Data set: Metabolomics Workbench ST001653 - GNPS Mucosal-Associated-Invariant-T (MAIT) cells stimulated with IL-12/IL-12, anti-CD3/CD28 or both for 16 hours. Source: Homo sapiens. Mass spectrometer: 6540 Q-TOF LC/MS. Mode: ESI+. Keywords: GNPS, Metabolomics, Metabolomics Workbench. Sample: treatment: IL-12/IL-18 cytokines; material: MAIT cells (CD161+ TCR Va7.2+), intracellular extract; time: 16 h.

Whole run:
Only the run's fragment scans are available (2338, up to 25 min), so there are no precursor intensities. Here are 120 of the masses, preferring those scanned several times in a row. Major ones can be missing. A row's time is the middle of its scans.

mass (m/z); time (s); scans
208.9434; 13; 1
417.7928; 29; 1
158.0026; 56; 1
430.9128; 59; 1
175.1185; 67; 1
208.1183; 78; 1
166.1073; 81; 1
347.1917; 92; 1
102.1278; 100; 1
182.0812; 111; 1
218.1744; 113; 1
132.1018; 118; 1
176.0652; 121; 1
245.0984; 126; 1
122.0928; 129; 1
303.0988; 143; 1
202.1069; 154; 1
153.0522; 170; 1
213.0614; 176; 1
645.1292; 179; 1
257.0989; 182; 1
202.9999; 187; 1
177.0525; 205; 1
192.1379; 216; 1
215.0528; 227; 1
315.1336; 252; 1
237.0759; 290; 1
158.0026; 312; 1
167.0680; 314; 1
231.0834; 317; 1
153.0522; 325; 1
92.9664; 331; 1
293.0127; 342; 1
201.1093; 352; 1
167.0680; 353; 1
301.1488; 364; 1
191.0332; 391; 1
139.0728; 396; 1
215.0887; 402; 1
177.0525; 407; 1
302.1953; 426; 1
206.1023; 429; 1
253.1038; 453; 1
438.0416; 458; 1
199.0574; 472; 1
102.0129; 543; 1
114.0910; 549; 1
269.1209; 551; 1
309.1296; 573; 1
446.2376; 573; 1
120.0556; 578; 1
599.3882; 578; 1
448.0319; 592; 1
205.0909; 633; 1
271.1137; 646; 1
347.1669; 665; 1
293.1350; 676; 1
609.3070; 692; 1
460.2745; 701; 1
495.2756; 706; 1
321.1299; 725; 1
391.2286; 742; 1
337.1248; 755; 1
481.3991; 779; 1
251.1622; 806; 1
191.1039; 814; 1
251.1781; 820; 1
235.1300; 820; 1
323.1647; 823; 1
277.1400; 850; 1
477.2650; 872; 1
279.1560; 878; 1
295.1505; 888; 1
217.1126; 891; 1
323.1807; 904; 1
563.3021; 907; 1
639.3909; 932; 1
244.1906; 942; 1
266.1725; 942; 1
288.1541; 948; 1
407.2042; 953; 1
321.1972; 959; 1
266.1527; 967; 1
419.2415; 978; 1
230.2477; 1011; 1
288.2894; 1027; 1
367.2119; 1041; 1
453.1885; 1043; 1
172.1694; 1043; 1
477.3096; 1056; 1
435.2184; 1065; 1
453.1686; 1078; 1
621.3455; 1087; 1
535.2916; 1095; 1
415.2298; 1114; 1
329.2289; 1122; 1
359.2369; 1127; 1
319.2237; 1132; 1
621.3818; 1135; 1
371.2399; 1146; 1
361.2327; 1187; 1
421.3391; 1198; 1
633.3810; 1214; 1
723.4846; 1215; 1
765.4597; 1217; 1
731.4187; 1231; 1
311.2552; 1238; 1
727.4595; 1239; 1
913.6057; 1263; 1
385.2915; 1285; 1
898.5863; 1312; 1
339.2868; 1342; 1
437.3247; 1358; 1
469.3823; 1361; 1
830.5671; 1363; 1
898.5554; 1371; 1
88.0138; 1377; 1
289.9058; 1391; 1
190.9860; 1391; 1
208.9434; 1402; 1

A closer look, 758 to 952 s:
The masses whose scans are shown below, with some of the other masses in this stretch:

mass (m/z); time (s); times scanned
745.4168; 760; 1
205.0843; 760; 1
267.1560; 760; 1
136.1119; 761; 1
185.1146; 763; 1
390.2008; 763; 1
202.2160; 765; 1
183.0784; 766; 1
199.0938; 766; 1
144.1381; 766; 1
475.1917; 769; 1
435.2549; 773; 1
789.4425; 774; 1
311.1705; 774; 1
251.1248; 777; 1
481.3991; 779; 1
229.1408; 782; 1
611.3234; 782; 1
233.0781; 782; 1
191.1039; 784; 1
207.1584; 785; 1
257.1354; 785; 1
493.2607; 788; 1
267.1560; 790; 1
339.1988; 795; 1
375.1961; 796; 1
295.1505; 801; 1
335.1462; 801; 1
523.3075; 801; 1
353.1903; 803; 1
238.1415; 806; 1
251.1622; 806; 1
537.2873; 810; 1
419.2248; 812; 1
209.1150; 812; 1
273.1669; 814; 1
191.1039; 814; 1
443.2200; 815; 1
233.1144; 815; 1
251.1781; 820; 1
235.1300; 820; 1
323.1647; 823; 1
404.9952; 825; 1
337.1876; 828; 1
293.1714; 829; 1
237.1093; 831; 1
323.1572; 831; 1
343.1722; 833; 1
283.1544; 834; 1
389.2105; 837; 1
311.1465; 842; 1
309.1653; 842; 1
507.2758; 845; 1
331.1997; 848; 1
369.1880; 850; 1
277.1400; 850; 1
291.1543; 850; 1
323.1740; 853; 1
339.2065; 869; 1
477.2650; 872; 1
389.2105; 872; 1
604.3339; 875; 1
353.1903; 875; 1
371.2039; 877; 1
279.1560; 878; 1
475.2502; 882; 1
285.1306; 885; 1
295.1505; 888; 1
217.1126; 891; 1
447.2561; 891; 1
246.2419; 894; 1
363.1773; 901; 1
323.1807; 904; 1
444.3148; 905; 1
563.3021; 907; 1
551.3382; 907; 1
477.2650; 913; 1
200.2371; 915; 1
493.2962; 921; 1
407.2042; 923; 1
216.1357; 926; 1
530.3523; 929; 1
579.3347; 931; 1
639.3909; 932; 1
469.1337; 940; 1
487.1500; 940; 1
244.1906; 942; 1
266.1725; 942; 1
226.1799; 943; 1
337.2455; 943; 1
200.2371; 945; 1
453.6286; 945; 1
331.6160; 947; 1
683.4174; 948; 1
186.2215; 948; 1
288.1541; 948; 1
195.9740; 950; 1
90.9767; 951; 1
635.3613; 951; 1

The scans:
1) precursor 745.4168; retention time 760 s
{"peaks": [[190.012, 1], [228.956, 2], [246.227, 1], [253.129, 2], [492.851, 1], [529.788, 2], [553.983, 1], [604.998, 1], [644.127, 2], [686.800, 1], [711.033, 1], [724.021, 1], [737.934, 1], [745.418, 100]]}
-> Tentative composition C32H66NaO17+. This ion alone may not settle the call.

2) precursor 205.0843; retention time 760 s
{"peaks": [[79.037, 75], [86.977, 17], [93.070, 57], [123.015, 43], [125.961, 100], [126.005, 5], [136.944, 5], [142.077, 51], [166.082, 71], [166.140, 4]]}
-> Tentative composition C10H14NaO3+. A better scan would help confirm this. Much of the strong signal is not assigned to this ion.

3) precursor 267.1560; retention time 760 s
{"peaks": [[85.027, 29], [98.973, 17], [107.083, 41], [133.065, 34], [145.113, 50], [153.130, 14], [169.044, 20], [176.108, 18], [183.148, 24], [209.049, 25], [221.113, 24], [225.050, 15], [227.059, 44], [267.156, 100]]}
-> Neutral losses: C2H6O to 221.113. No formula scored well. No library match.

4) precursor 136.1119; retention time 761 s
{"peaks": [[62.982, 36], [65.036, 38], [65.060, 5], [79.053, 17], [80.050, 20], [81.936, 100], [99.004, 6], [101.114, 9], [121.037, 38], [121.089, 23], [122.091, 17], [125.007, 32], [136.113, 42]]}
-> Ion formula C9H14N+; adduct and structure open. Much of the strong signal is not assigned to this ion.

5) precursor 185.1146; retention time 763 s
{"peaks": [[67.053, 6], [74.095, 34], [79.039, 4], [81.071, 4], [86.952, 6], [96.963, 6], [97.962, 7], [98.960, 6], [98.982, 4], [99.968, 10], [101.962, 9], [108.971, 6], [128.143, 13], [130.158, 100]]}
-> Tentative composition C8H18NaO3+. This ion alone may not settle the call. Much of the strong signal is not assigned to this ion.

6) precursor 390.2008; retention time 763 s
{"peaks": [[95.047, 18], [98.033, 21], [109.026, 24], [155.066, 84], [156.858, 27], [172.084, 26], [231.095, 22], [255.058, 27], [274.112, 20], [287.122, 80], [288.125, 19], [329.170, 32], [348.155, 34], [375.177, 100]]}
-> Neutral losses: C3H6 to 348.155. No formula scored well. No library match.

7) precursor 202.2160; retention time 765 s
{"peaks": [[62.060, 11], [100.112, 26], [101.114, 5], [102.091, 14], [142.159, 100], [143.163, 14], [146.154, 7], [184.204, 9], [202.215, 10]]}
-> Ion C12H28NO+, likely [M+H]+ of C12H27NO; structure open. Class: Organonitrogen compounds.
Candidates for C12H27NO [M+H]+, with the chance of each:
- 4-(dibutylamino)butan-2-ol, CCCCN(CCCC)CCC(C)O (in silico) 0.11
- not listed 0.89
Peak formulas, by exact mass:
- m/z 62.060 C2H8NO+
- m/z 100.112 C6H14N+
- m/z 102.091 C5H12NO+
- m/z 142.159 C9H20N+ (C3H8O lost)
- m/z 146.154 C8H20NO+ (C4H8 lost)
- m/z 202.215 C12H28NO+ precursor

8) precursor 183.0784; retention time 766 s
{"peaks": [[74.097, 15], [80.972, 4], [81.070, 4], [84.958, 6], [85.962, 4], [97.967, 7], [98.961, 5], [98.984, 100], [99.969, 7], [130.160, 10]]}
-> Ion C6H16O4P+, likely [M+H]+ of C6H15O4P; structure open.
Candidates for C6H15O4P [M+H]+, with the chance of each:
- Triethyl phosphate, CCOP(=O)(OCC)OCC 0.42
- Diisopropylphosphate, CC(C)OP(=O)(O)OC(C)C 0.04
- not listed 0.54
Peak formulas, by exact mass:
- m/z 81.070 C6H9+
- m/z 98.984 H4O4P+ (C6H12 lost)

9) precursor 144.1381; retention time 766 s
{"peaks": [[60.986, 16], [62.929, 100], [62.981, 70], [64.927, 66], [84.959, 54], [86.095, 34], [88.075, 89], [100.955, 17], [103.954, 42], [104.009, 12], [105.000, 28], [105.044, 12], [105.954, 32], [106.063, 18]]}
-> Ion C8H18NO+, likely [M+H]+ of C8H17NO; structure open. Much of the strong signal is not assigned to this ion.

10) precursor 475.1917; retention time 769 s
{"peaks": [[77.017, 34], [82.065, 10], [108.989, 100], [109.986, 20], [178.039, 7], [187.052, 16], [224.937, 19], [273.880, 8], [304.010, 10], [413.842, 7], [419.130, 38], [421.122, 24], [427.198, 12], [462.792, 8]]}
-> Neutral losses: C4H8 to 419.130. No formula scored well. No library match.

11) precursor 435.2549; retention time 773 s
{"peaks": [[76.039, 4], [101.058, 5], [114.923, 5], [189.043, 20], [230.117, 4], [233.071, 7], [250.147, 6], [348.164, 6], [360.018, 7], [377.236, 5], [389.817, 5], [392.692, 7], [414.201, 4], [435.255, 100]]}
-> No formula scored well. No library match.

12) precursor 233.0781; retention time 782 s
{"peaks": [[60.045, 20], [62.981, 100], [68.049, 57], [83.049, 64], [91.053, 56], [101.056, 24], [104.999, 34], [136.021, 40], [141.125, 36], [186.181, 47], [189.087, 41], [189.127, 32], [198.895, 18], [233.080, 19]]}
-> Neutral losses: CO2 to 189.087. No formula scored well. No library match.

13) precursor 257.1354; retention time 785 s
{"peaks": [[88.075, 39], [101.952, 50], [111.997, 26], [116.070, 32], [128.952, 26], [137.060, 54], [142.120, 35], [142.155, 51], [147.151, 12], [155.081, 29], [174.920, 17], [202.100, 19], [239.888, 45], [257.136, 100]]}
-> No formula scored well. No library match.

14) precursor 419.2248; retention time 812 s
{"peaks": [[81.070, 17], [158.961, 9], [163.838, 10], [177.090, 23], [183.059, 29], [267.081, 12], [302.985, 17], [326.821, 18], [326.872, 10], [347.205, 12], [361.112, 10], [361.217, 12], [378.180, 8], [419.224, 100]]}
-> No formula scored well. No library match.

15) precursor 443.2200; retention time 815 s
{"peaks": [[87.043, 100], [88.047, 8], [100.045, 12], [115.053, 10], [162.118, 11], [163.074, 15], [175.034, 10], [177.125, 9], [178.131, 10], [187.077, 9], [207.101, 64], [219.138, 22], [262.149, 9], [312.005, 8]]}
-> No formula scored well. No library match.

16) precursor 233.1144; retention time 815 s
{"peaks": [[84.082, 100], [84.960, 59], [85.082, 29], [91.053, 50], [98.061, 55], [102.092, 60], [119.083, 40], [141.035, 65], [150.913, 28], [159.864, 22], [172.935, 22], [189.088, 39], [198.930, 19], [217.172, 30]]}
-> No formula scored well. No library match.

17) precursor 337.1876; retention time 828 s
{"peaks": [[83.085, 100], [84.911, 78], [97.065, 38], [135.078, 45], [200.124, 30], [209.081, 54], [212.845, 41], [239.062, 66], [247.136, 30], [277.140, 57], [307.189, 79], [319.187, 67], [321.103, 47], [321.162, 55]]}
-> No formula scored well. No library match.

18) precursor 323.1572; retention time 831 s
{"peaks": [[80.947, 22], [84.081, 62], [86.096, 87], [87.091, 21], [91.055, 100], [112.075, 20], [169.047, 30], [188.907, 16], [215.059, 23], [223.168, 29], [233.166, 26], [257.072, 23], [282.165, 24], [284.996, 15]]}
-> Tentative composition C20H23N2S+.

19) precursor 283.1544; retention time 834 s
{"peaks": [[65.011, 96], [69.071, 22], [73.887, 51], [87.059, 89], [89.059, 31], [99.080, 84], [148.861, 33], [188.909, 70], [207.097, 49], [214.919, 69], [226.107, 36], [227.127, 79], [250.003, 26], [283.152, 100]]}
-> Tentative composition C15H23O5+. The call may need more than this one scan. Much of the strong signal is not assigned to this ion.

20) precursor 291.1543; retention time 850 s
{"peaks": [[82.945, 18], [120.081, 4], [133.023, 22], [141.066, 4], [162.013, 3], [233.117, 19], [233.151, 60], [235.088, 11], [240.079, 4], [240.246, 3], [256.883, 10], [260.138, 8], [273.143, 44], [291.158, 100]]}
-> Neutral losses: H2O to 273.143. No formula scored well. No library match.

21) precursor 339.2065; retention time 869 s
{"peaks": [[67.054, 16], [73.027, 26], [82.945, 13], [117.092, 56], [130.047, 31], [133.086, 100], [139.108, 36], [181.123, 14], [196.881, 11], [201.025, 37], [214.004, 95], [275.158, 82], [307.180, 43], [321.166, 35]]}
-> Neutral losses: CH4O to 307.180. No formula scored well. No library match.

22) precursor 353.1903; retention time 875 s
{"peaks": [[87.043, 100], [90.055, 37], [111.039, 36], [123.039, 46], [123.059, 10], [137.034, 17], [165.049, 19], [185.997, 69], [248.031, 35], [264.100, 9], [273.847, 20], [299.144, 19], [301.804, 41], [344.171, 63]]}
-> No formula scored well. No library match.

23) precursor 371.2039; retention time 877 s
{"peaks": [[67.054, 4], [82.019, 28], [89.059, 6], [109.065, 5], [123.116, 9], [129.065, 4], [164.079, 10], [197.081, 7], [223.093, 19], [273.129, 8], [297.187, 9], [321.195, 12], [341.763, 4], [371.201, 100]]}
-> No formula scored well. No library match.

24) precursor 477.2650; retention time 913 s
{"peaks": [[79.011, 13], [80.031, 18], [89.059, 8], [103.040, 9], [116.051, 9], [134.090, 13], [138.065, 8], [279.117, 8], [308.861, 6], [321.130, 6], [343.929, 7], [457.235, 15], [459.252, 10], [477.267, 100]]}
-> No formula scored well. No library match.

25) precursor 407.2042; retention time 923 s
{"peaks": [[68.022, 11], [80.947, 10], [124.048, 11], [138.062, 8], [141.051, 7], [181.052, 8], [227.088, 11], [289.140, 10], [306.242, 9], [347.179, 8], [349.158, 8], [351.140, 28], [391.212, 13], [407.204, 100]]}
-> Tentative composition C20H32NaO7+.

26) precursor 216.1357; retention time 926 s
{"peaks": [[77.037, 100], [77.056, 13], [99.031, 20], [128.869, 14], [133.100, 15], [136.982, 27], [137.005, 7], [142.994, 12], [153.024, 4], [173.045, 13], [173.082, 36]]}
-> Ion formula C12H19NNaO+; adduct and structure open. This ion alone may not settle the call.
Peak formulas, by exact mass:
- m/z 173.082 C9H12NNaO+•

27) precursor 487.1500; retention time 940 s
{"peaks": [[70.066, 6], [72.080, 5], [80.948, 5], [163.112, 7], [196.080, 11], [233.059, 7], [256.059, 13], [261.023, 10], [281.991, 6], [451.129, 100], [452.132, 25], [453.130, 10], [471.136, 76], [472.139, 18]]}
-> Neutral losses: 2 H2O to 451.129. No formula scored well. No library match.

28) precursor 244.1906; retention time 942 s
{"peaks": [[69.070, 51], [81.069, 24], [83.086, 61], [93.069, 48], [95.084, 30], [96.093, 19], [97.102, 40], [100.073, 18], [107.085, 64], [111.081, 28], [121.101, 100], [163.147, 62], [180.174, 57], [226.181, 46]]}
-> Ion C13H26NO3+, likely [M+H]+ of C13H25NO3; structure open. Class: Fatty Acyls.
Candidates for C13H25NO3 [M+H]+, with the chance of each:
- 13-amino-13-oxotridecanoic acid, NC(=O)CCCCCCCCCCCC(=O)O (in silico) 0.14
- not listed 0.86
Peak formulas, by exact mass:
- m/z 69.070 C5H9+
- m/z 81.069 C6H9+
- m/z 83.086 C6H11+
- m/z 93.069 C7H9+
- m/z 97.102 C7H13+
- m/z 107.085 C8H11+
- m/z 111.081 C7H11O+
- m/z 121.101 C9H13+
- m/z 163.147 C12H19+
- m/z 180.174 C12H22N+ (CH2O2 + H2O lost)

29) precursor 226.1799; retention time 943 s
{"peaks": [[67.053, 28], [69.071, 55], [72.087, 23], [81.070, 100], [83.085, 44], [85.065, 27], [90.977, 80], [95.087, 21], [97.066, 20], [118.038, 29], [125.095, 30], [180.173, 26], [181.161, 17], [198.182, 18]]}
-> Comes out with scan 28, and together they fit one molecule, C13H25NO3, as [M+H]+ there and [M+H-H2O]+ here. So this ion is probably C13H24NO2+.

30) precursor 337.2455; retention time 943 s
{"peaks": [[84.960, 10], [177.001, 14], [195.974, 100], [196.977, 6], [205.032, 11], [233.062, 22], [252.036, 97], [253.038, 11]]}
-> Tentative composition C17H34N2NaO3+. This ion alone may not settle the call. Much of the strong signal is not assigned to this ion.

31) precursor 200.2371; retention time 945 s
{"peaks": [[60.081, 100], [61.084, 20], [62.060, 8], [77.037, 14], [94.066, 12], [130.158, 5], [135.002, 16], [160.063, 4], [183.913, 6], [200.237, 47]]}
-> Ion formula C13H30N+; adduct and structure open. Class: Organonitrogen compounds.
Peak formulas, by exact mass:
- m/z 60.081 C3H10N+
- m/z 130.158 C8H20N+ (C5H10 lost)
- m/z 200.237 C13H30N+ precursor

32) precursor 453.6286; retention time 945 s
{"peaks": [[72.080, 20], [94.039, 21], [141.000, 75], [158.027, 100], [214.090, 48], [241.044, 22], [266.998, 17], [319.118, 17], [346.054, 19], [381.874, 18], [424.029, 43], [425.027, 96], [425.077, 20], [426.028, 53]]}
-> No formula scored well. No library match.

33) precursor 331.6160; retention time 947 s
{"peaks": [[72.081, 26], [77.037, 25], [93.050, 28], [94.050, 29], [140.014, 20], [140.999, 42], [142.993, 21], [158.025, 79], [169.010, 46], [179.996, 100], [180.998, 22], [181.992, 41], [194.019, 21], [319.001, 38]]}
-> No formula scored well. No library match.

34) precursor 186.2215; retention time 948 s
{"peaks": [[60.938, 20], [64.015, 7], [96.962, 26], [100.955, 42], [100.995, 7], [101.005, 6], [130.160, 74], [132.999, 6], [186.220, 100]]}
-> Ion formula C12H28N+; adduct and structure open. A better scan would help confirm this.

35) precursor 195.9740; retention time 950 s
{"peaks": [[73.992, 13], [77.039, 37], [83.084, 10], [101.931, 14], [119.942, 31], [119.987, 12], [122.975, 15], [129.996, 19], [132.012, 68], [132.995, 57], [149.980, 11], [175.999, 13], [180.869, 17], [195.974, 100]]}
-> No formula scored well. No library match.

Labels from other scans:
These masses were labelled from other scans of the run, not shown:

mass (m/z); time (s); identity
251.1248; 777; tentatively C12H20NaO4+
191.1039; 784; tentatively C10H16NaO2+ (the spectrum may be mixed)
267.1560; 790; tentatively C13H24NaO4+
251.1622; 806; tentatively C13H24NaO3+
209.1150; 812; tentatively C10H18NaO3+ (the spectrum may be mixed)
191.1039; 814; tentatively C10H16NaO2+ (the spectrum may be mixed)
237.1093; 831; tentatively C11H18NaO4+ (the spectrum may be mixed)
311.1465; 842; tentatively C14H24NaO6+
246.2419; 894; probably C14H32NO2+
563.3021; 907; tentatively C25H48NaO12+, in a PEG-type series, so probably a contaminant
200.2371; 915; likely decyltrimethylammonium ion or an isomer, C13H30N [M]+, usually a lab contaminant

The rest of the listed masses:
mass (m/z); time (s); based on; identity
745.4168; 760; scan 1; tentatively C32H66NaO17+
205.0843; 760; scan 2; tentatively C10H14NaO3+ (the spectrum may be mixed)
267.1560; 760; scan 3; no label
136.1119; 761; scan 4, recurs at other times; probably C9H14N+ (the spectrum may be mixed) (perhaps background, or a peak's tail)
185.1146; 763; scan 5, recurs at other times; tentatively C8H18NaO3+ (the spectrum may be mixed) (perhaps background, or a peak's tail)
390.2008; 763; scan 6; no label
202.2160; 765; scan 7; probably C12H27NO [M+H]+
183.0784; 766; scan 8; probably C6H15O4P [M+H]+
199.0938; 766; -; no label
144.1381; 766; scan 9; probably C8H17NO [M+H]+ (the spectrum may be mixed)
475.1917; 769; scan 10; no label
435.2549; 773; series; likely a PEG-type polymer or detergent, in a series with steps of C2H4O
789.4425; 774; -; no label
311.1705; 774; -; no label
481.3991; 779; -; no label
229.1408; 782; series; likely a PEG-type polymer or detergent, in a series with steps of C2H4O
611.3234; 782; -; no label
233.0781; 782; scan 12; no label
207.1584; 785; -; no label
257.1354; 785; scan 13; no label
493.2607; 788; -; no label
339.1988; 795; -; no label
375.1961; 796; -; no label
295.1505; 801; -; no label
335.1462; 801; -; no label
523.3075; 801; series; likely a PEG-type polymer or detergent, in a series with steps of C2H4O
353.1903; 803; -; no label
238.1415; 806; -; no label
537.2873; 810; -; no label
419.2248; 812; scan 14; no label
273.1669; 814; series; likely a PEG-type polymer or detergent, in a series with steps of C2H4O
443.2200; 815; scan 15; no label
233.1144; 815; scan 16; no label
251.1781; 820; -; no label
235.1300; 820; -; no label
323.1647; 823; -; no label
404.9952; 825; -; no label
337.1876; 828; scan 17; no label
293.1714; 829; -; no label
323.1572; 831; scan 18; tentatively C20H23N2S+
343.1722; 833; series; likely a PEG-type polymer or detergent, in a series with steps of C2H4O
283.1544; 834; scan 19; tentatively C15H23O5+ (the spectrum may be mixed)
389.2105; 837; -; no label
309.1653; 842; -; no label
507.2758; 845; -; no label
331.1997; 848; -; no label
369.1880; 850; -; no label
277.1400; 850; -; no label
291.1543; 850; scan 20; no label
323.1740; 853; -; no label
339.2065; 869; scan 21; no label
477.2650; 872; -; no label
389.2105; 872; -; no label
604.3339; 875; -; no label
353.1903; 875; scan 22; no label
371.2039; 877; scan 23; no label
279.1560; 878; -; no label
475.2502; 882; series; likely a PEG-type polymer or detergent, in a series with steps of C2H4O
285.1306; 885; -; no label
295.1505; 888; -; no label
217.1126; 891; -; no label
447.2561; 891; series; likely a PEG-type polymer or detergent, in a series with steps of C2H4O
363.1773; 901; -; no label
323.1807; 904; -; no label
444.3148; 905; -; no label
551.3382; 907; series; likely a PEG-type polymer or detergent, in a series with steps of C2H4O
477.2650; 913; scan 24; no label
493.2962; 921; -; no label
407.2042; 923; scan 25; tentatively C20H32NaO7+
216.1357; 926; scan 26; probably C12H19NNaO+
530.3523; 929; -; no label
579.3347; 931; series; likely a PEG-type polymer or detergent, in a series with steps of C2H4O
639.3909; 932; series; likely a PEG-type polymer or detergent, in a series with steps of C2H4O
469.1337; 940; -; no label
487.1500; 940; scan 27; no label
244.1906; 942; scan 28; probably C13H25NO3 [M+H]+
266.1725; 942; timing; probably [M+Na]+ of the molecule that gives 244.1906 (C13H25NO3)
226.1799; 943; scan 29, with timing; probably [M+H-H2O]+ of the molecule that gives 244.1906 (C13H25NO3)
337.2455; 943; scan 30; tentatively C17H34N2NaO3+ (the spectrum may be mixed)
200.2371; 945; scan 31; C13H30N+
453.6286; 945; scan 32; no label
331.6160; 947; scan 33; no label
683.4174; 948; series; likely a PEG-type polymer or detergent, in a series with steps of C2H4O
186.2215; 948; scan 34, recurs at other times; probably C12H28N+ (perhaps background, or a peak's tail)
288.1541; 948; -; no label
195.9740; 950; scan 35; no label
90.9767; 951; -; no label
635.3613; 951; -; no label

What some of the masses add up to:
- At 942 s, 3 masses probably come from one molecule, C13H25NO3: 244.1906 [M+H]+, 266.1725 [M+Na]+ and 226.1799 [M+H-H2O]+.